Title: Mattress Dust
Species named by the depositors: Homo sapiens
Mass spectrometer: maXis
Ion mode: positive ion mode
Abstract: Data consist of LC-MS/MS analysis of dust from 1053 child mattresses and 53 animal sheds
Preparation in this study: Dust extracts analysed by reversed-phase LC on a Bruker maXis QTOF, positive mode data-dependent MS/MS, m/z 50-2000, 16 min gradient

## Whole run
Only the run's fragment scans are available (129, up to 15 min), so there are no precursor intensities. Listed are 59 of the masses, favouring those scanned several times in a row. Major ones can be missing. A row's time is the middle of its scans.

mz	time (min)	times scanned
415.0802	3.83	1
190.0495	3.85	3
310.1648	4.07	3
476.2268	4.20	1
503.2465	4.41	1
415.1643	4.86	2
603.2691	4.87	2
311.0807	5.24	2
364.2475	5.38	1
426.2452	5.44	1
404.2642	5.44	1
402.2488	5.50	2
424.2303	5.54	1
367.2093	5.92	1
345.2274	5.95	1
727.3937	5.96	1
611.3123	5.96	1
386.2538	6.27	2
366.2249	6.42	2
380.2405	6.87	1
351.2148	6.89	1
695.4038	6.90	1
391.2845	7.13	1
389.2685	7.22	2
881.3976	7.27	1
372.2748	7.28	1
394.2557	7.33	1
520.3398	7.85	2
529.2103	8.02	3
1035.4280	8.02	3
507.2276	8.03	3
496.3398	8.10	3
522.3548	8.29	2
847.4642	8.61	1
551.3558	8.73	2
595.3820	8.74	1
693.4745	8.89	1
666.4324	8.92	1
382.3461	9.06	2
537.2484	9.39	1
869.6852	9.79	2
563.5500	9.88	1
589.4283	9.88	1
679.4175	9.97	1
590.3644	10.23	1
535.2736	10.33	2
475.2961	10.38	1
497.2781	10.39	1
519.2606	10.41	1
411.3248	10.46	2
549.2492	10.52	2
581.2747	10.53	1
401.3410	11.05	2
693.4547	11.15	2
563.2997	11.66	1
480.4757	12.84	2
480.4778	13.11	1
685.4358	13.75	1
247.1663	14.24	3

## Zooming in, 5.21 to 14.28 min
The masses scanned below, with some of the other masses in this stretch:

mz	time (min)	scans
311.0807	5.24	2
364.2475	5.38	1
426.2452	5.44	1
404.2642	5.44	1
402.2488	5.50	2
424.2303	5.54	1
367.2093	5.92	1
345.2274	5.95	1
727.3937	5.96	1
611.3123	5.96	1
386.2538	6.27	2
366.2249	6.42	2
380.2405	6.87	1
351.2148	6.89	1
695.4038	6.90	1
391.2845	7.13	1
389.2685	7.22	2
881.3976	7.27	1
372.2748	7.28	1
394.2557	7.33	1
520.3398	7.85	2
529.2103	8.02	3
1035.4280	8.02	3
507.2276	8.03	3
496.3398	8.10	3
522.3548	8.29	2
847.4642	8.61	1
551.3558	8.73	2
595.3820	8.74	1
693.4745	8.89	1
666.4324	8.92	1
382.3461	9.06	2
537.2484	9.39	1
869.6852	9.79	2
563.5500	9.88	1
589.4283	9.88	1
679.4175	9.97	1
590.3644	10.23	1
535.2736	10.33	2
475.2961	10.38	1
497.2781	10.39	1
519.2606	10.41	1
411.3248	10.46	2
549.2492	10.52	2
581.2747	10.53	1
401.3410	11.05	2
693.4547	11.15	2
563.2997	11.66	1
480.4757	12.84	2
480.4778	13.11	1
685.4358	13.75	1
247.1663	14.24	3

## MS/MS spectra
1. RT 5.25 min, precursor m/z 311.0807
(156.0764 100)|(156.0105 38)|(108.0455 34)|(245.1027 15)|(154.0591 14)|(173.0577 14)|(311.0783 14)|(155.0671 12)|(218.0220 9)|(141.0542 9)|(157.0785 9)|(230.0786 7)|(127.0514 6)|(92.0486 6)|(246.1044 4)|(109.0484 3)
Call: [M+H]+ of C12H14N4O4S, probably Sulfadimethoxine, COc1cc(NS(=O)(=O)c2ccc(N)cc2)nc(OC)n1. (p = 0.78). Class: Benzene and substituted derivatives.
Assigned peaks:
  92.0486 C6H6N+ from *c1ccc(N)cc1
  108.0455 C6H6NO+
  127.0514 C5H7N2O2+
  141.0542 C7H9O3+
  154.0591 C6H8N3O2+ from *Nc1cc(OC)nc(OC)n1
  156.0105 C6H6NO2S+ from *S(=O)(=O)c1ccc(N)cc1
  156.0764 C6H10N3O2+ from *Nc1cc(OC)nc(OC)n1
  245.1027 C12H13N4O2+
  311.0783 precursor
Candidates for C12H14N4O4S [M+H]+, with the chance of each:
  Sulfadimethoxine, COc1cc(NS(=O)(=O)c2ccc(N)cc2)nc(OC)n1 78%
  sulphamoprine, COc1cc(OC)nc(NS(=O)(=O)c2ccc(N)cc2)n1 9%
  Sulfadoxine, COc1ncnc(NS(=O)(=O)c2ccc(N)cc2)c1OC 5%
  other 8%

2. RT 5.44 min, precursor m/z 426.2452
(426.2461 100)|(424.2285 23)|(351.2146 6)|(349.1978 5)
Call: Ion formula probably C20H37NNaO7+. Another ion of the same compound would help confirm this.

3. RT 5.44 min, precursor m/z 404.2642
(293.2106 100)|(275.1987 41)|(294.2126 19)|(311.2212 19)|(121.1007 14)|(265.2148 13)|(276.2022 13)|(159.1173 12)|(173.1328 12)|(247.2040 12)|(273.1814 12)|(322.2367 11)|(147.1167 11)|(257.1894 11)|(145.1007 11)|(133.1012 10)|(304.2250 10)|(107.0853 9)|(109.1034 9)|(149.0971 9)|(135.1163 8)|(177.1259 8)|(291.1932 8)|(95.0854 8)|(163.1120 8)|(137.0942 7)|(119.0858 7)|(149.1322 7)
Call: Likely formula C20H37NO7 ([M+H]+, ion C20H38NO7+). (p = 0.86).
Assigned peaks:
  95.0854 C7H11+
  107.0853 C8H11+
  119.0858 C9H11+
  121.1007 C9H13+
  133.1012 C10H13+
  135.1163 C10H15+
  137.0942 C9H13O+
  145.1007 C11H13+
  147.1167 C11H15+
  149.0971 C10H13O+
  149.1322 C11H17+
  159.1173 C12H15+
  163.1120 C11H15O+
  173.1328 C13H17+
  177.1259 C12H17O+
  247.2040 C17H27O+
  257.1894 C18H25O+
  265.2148 C17H29O2+
  273.1814 C18H25O2+
  275.1987 C18H27O2+
  291.1932 C18H27O3+
  293.2106 C18H29O3+
  304.2250 C19H30NO2+
  311.2212 C18H31O4+
  322.2367 C19H32NO3+
Candidates for C20H37NO7 [M+H]+, with the chance of each:
  O=C(O)CCCCCCCC(O)C(O)CCCCCCCC(=O)NCC(=O)O (in silico) 19%
  other 81%

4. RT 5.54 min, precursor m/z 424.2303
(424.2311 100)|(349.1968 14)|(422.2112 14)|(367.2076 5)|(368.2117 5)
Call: Likely formula C20H35NO7 ([M+Na]+, ion C20H35NNaO7+). Another ion of the same compound would help confirm this. (p = 0.85).
Assigned peaks:
  349.1968 C18H30NaO5+
  424.2311 precursor

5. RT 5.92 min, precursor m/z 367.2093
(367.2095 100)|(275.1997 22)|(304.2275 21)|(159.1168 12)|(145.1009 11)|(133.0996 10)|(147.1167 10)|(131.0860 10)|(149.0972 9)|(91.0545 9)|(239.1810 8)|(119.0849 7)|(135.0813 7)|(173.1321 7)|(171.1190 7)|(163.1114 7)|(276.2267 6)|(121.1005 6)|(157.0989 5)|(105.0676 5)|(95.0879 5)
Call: Likely formula C18H32O6 ([M+Na]+, ion C18H32NaO6+). Another ion of the same compound would help confirm this. (p = 0.90).
Assigned peaks:
  91.0545 C7H7+
  131.0860 C10H11+
  135.0813 C9H11O+
  145.1009 C11H13+
  147.1167 C11H15+
  149.0972 C10H13O+
  159.1168 C12H15+
  163.1114 C11H15O+
  173.1321 C13H17+
  367.2095 precursor

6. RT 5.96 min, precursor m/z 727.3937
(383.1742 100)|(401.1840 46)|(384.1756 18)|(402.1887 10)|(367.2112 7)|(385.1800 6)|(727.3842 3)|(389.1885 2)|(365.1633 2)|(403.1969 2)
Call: Unknown.

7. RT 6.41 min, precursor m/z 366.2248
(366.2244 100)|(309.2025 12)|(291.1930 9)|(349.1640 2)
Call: Ion formula probably C18H33NNaO5+. Another ion of the same compound would help confirm this. (p = 0.78).
Assigned peaks:
  291.1930 C16H28NaO3+
  366.2244 precursor

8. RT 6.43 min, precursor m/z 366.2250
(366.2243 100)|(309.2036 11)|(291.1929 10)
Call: Ion formula probably C18H33NNaO5+. Another ion of the same compound would help confirm this. (p = 0.78).
Assigned peaks:
  291.1929 C16H28NaO3+
  366.2243 precursor

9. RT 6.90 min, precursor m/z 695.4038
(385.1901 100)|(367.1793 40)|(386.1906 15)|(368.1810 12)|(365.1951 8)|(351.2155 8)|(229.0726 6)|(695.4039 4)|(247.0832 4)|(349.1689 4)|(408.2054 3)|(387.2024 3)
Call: No confident match or formula.

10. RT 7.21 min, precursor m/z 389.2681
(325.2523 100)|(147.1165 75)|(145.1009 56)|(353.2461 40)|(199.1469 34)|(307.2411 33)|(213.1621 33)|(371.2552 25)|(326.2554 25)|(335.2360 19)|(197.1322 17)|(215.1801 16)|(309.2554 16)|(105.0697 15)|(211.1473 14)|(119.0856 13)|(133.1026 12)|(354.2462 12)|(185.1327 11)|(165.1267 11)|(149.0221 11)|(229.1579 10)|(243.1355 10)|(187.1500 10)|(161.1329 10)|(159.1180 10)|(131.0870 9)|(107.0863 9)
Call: Ion formula C24H37O4+; adduct and structure open. (p = 0.98). Class: Steroids and steroid derivatives. A better scan would help confirm this.
Assigned peaks:
  105.0697 C8H9+
  107.0863 C8H11+
  119.0856 C9H11+
  131.0870 C10H11+
  133.1026 C10H13+
  145.1009 C11H13+
  147.1165 C11H15+
  149.0221 C8H5O3+
  159.1180 C12H15+
  161.1329 C12H17+
  165.1267 C11H17O+
  185.1327 C14H17+
  187.1500 C14H19+
  197.1322 C15H17+
  199.1469 C15H19+
  211.1473 C16H19+
  213.1621 C16H21+
  215.1801 C16H23+
  229.1579 C16H21O+
  243.1355 C16H19O2+
  307.2411 C23H31+
  309.2554 C23H33+
  325.2523 C23H33O+
  335.2360 C24H31O+
  353.2461 C24H33O2+
  371.2552 C24H35O3+

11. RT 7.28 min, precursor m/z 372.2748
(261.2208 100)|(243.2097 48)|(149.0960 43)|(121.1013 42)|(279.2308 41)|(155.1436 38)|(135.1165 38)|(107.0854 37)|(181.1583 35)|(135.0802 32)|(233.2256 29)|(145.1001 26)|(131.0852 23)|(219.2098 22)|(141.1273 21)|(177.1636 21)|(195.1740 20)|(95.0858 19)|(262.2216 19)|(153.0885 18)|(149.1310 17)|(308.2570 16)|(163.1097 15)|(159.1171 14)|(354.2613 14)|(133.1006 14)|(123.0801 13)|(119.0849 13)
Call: Likely formula C20H37NO5 ([M+H]+, ion C20H38NO5+). (p = 0.89). Class: Carboxylic acids and derivatives.
Assigned peaks:
  95.0858 C7H11+
  107.0854 C8H11+
  119.0849 C9H11+
  121.1013 C9H13+
  123.0801 C8H11O+
  131.0852 C10H11+
  133.1006 C10H13+
  135.0802 C9H11O+
  135.1165 C10H15+
  141.1273 C9H17O+
  145.1001 C11H13+
  149.0960 C10H13O+
  149.1310 C11H17+
  155.1436 C10H19O+
  159.1171 C12H15+
  163.1097 C11H15O+
  177.1636 C13H21+
  181.1583 C12H21O+
  195.1740 C13H23O+
  219.2098 C16H27+
  233.2256 C17H29+
  243.2097 C18H27+
  261.2208 C18H29O+
  279.2308 C18H31O2+
  308.2570 C19H34NO2+
  354.2613 C20H36NO4+
Candidates for C20H37NO5 [M+H]+, with the chance of each:
  CCCCCCCCC(O)C1CCC(CCCCC(=O)NCC(=O)O)O1 (in silico) 13%
  other 87%

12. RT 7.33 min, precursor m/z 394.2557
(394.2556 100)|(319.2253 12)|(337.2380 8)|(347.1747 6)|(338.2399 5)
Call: Elutes with scan 11, and the two masses fit one molecule, C20H37NO5, as [M+H]+ there and [M+Na]+ here. The ion is then C20H37NNaO5+.

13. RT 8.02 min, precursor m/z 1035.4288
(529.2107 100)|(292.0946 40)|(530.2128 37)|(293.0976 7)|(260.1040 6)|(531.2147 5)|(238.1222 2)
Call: Ion formula C64H60N4NaO8+; adduct and structure open. Much of the strong signal is not assigned to this ion.

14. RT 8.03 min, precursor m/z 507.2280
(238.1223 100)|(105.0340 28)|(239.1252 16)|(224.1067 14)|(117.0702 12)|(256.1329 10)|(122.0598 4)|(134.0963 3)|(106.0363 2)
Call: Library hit: Asperphenamate; C32H30N2O4; [M+H]+; c1ccccc1C(=O)NC(COC(=O)C(Cc1ccccc1)NC(=O)c1ccccc1)Cc1ccccc1. Class: Organic acids and derivatives > Carboxylic acids and derivatives.
Assigned peaks:
  105.0340 C7H5O+ benzoyl
  117.0702 C9H9+
  122.0598 C7H8NO+ from *NC(=O)c1ccccc1
  134.0963 C9H12N+
  224.1067 C15H14NO+ from *C(Cc1ccccc1)NC(=O)c1ccccc1
  238.1223 C16H16NO+ from *CC(Cc1ccccc1)NC(=O)c1ccccc1
  256.1329 C16H18NO2+

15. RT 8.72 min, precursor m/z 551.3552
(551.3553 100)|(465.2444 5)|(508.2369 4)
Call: Ion formula probably C31H51O8+. A better scan would help confirm this. (p = 0.81).
Assigned peaks:
  465.2444 C25H37O8+
  551.3553 precursor

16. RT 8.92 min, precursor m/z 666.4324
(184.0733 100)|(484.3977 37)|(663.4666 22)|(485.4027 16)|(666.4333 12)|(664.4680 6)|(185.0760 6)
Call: Likely the lipid PC 25:1;O2 (C33H64NO10P, [M+H]+). (p = 0.79).
Assigned peaks:
  184.0733 C5H15NO4P+
  484.3977 C28H54NO5+
  666.4333 precursor

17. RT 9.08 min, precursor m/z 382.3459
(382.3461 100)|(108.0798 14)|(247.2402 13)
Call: Ion formula probably C27H44N+. A better scan would help confirm this. (p = 0.72).
Assigned peaks:
  108.0798 C7H10N+
  247.2402 C18H31+
  382.3461 precursor

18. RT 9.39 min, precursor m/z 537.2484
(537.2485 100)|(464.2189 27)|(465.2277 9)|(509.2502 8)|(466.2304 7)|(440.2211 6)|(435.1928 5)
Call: Likely formula C32H32N4O4 ([M+H]+, ion C32H33N4O4+). A better scan would help confirm this. (p = 0.75).
Assigned peaks:
  435.1928 C30H27O3+
  440.2211 C29H30NO3+
  464.2189 C31H30NO3+
  465.2277 C29H29N4O2+
  509.2502 C31H33N4O3+
  537.2485 precursor
Candidates for C32H32N4O4 [M+H]+, with the chance of each:
  C=Cc1c(C)c2cc3nc(cc4[nH]c(cc5nc(cc1[nH]2)C(C)=C5CC)c(C)c4C(=O)O)C(CCC(=O)O)=C3C 8%
  CCC1=C(C)C2=CC3=NC(=CC4=NC(=CC5=NC(=CC1=N2)C(C)=C5)C(C)=C4CCC(=O)O)C(CCC(=O)O)=C3C 4%
  other 88%

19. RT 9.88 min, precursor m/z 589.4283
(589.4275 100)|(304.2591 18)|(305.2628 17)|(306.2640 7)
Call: Ion formula C30H62NaO9+; adduct and structure open. Another ion of the same compound would help confirm this.

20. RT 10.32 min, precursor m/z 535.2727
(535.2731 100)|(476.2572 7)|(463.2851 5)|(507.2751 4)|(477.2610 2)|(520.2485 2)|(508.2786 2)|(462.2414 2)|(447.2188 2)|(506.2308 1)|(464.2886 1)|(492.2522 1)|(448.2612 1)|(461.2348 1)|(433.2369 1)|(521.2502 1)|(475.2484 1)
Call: Precursor loses CO to 507.2751. Ranked ion formulas (unconfirmed): C32H39O7+ 0.08.

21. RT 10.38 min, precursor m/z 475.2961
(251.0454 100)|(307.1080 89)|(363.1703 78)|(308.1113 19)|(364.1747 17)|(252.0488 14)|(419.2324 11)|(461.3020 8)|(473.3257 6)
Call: [M+H]+ of C28H43O4P; best candidate, uncertain: bis(2,4-ditert-butylphenyl) hydrogen phosphate, CC(C)(C)c1ccc(OP(=O)(O)Oc2ccc(C(C)(C)C)cc2C(C)(C)C)c(C(C)(C)C)c1. (p = 0.57). Class: Organic phosphoric acids and derivatives.
Assigned peaks:
  251.0454 C12H12O4P+
  307.1080 C16H20O4P+
  363.1703 C20H28O4P+
  419.2324 C24H36O4P+
Candidates for C28H43O4P [M+H]+, with the chance of each:
  bis(2,4-ditert-butylphenyl) hydrogen phosphate, CC(C)(C)c1ccc(OP(=O)(O)Oc2ccc(C(C)(C)C)cc2C(C)(C)C)c(C(C)(C)C)c1 57%
  other 43%

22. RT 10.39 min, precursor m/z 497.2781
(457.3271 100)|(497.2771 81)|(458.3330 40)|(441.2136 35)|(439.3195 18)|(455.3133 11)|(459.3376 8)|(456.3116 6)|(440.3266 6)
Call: Appears at about the same time as scan 21, and together they fit one molecule, C28H43O4P, as [M+H]+ there and [M+Na]+ here. So this ion is probably C28H43NaO4P+.

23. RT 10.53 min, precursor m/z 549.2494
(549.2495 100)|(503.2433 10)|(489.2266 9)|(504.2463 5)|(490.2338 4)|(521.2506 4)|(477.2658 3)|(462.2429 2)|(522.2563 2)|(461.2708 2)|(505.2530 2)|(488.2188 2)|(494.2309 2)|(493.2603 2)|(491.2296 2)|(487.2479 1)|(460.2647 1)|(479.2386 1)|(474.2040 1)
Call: Precursor loses CO to 521.2506, CH2O2 to 503.2433, C2H4O2 to 489.2266. Ranked ion formulas (unconfirmed): C32H37O8+ 0.40; C20H41N2O15+ 0.12.

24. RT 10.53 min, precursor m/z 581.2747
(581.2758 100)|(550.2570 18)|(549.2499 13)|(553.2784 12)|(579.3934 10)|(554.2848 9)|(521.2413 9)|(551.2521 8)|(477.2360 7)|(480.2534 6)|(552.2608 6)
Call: Likely formula C34H36N4O5 ([M+H]+, ion C34H37N4O5+). A better scan would help confirm this. (p = 0.74).
Assigned peaks:
  477.2360 C28H33N2O5+
  521.2413 C33H33N2O4+
  549.2499 C33H33N4O4+
  553.2784 C33H37N4O4+
  581.2758 precursor

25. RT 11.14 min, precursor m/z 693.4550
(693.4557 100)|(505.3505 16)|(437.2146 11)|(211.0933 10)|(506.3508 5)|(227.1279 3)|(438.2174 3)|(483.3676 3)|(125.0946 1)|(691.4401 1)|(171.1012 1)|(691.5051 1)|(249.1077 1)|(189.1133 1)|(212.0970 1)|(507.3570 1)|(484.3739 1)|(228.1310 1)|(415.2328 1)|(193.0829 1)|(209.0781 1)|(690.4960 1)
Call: Ion formula probably C37H66NaO10+.
Assigned peaks:
  171.1012 C9H15O3+
  189.1133 C9H17O4+
  193.0829 C9H14NaO3+
  209.0781 C9H14NaO4+
  211.0933 C9H16NaO4+
  227.1279 C12H19O4+
  249.1077 C12H18NaO4+
  437.2146 C21H34NaO8+
  693.4557 precursor

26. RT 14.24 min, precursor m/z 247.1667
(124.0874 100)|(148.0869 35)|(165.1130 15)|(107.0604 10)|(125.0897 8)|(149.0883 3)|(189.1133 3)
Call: Ion formula probably C12H19N6+. (p = 0.74).
Assigned peaks:
  107.0604 C6H7N2+
  124.0874 C6H10N3+
  148.0869 C8H10N3+
  165.1130 C8H13N4+

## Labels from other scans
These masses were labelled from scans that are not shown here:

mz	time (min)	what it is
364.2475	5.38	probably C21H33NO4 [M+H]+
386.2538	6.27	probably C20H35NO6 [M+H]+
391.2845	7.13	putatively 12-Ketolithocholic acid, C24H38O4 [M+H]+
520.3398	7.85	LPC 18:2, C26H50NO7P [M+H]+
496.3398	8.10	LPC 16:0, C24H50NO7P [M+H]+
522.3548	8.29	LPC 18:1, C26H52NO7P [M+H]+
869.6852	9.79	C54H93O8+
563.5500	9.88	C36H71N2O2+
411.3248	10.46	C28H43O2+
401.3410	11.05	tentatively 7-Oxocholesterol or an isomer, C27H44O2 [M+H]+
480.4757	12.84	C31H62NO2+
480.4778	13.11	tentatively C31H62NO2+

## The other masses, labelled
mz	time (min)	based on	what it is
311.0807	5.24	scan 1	likely Sulfadimethoxine, C12H14N4O4S [M+H]+, often an added standard
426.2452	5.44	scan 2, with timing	probably [M+Na]+ of the molecule that gives 404.2642 (C20H37NO7)
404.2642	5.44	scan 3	probably C20H37NO7 [M+H]+
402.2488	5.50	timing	probably [M+H]+ of the molecule that gives 424.2303 (C20H35NO7)
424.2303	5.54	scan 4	probably C20H35NO7 [M+Na]+
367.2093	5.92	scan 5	probably C18H32O6 [M+Na]+
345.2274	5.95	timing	probably [M+H]+ of the molecule that gives 367.2093 (C18H32O6)
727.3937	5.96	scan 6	unassigned
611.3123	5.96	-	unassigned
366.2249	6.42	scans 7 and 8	tentatively C18H33NNaO5+
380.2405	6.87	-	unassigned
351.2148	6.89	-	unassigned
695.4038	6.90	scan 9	unassigned
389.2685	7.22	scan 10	probably C24H37O4+
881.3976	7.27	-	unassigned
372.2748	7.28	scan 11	probably C20H37NO5 [M+H]+
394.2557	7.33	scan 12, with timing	probably [M+Na]+ of the molecule that gives 372.2748 (C20H37NO5)
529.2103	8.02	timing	probably [M+Na]+ of the molecule that gives 507.2276 (putatively Asperphenamate)
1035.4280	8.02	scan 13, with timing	probably [2M+Na]+ of the molecule that gives 507.2276 (putatively Asperphenamate)
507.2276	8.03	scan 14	putatively Asperphenamate, C32H30N2O4 [M+H]+
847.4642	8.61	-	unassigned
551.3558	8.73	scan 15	tentatively C31H51O8+
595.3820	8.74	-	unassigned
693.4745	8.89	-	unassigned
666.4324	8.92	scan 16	likely PC 25:1;O2, C33H64NO10P [M+H]+
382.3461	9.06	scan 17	tentatively C27H44N+
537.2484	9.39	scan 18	probably C32H32N4O4 [M+H]+
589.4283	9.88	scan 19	probably C30H62NaO9+
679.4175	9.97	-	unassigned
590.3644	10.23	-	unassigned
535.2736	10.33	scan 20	unassigned
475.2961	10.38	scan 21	tentatively bis(2,4-ditert-butylphenyl) hydrogen phosphate, C28H43O4P [M+H]+, usually a lab contaminant
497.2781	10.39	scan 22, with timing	probably [M+Na]+ of the molecule that gives 475.2961 (C28H43O4P), usually a lab contaminant
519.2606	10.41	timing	probably [M+2Na-H]+ of the molecule that gives 475.2961 (C28H43O4P), usually a lab contaminant
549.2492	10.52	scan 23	unassigned
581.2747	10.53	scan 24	probably C34H36N4O5 [M+H]+
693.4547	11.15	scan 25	tentatively C37H66NaO10+
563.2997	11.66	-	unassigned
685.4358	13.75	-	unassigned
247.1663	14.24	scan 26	tentatively C12H19N6+

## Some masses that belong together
- At 5.44 min, 2 masses probably come from one molecule, C20H37NO7: 404.2642 [M+H]+ and 426.2452 [M+Na]+.
- At 5.54 min, 2 masses probably come from one molecule, C20H35NO7: 424.2303 [M+Na]+ and 402.2488 [M+H]+.
- At 5.92 min, 2 masses probably come from one molecule, C18H32O6: 367.2093 [M+Na]+ and 345.2274 [M+H]+.
- At 7.28 min, 2 masses probably come from one molecule, C20H37NO5: 372.2748 [M+H]+ and 394.2557 [M+Na]+.
- At 8.03 min, 3 masses probably come from one molecule, putatively Asperphenamate (C32H30N2O4): 507.2276 [M+H]+, 529.2103 [M+Na]+ and 1035.4280 [2M+Na]+.
- At 10.38 min, 3 masses probably come from one molecule, tentatively bis(2,4-ditert-butylphenyl) hydrogen phosphate (C28H43O4P), usually a lab contaminant: 475.2961 [M+H]+, 497.2781 [M+Na]+ and 519.2606 [M+2Na-H]+.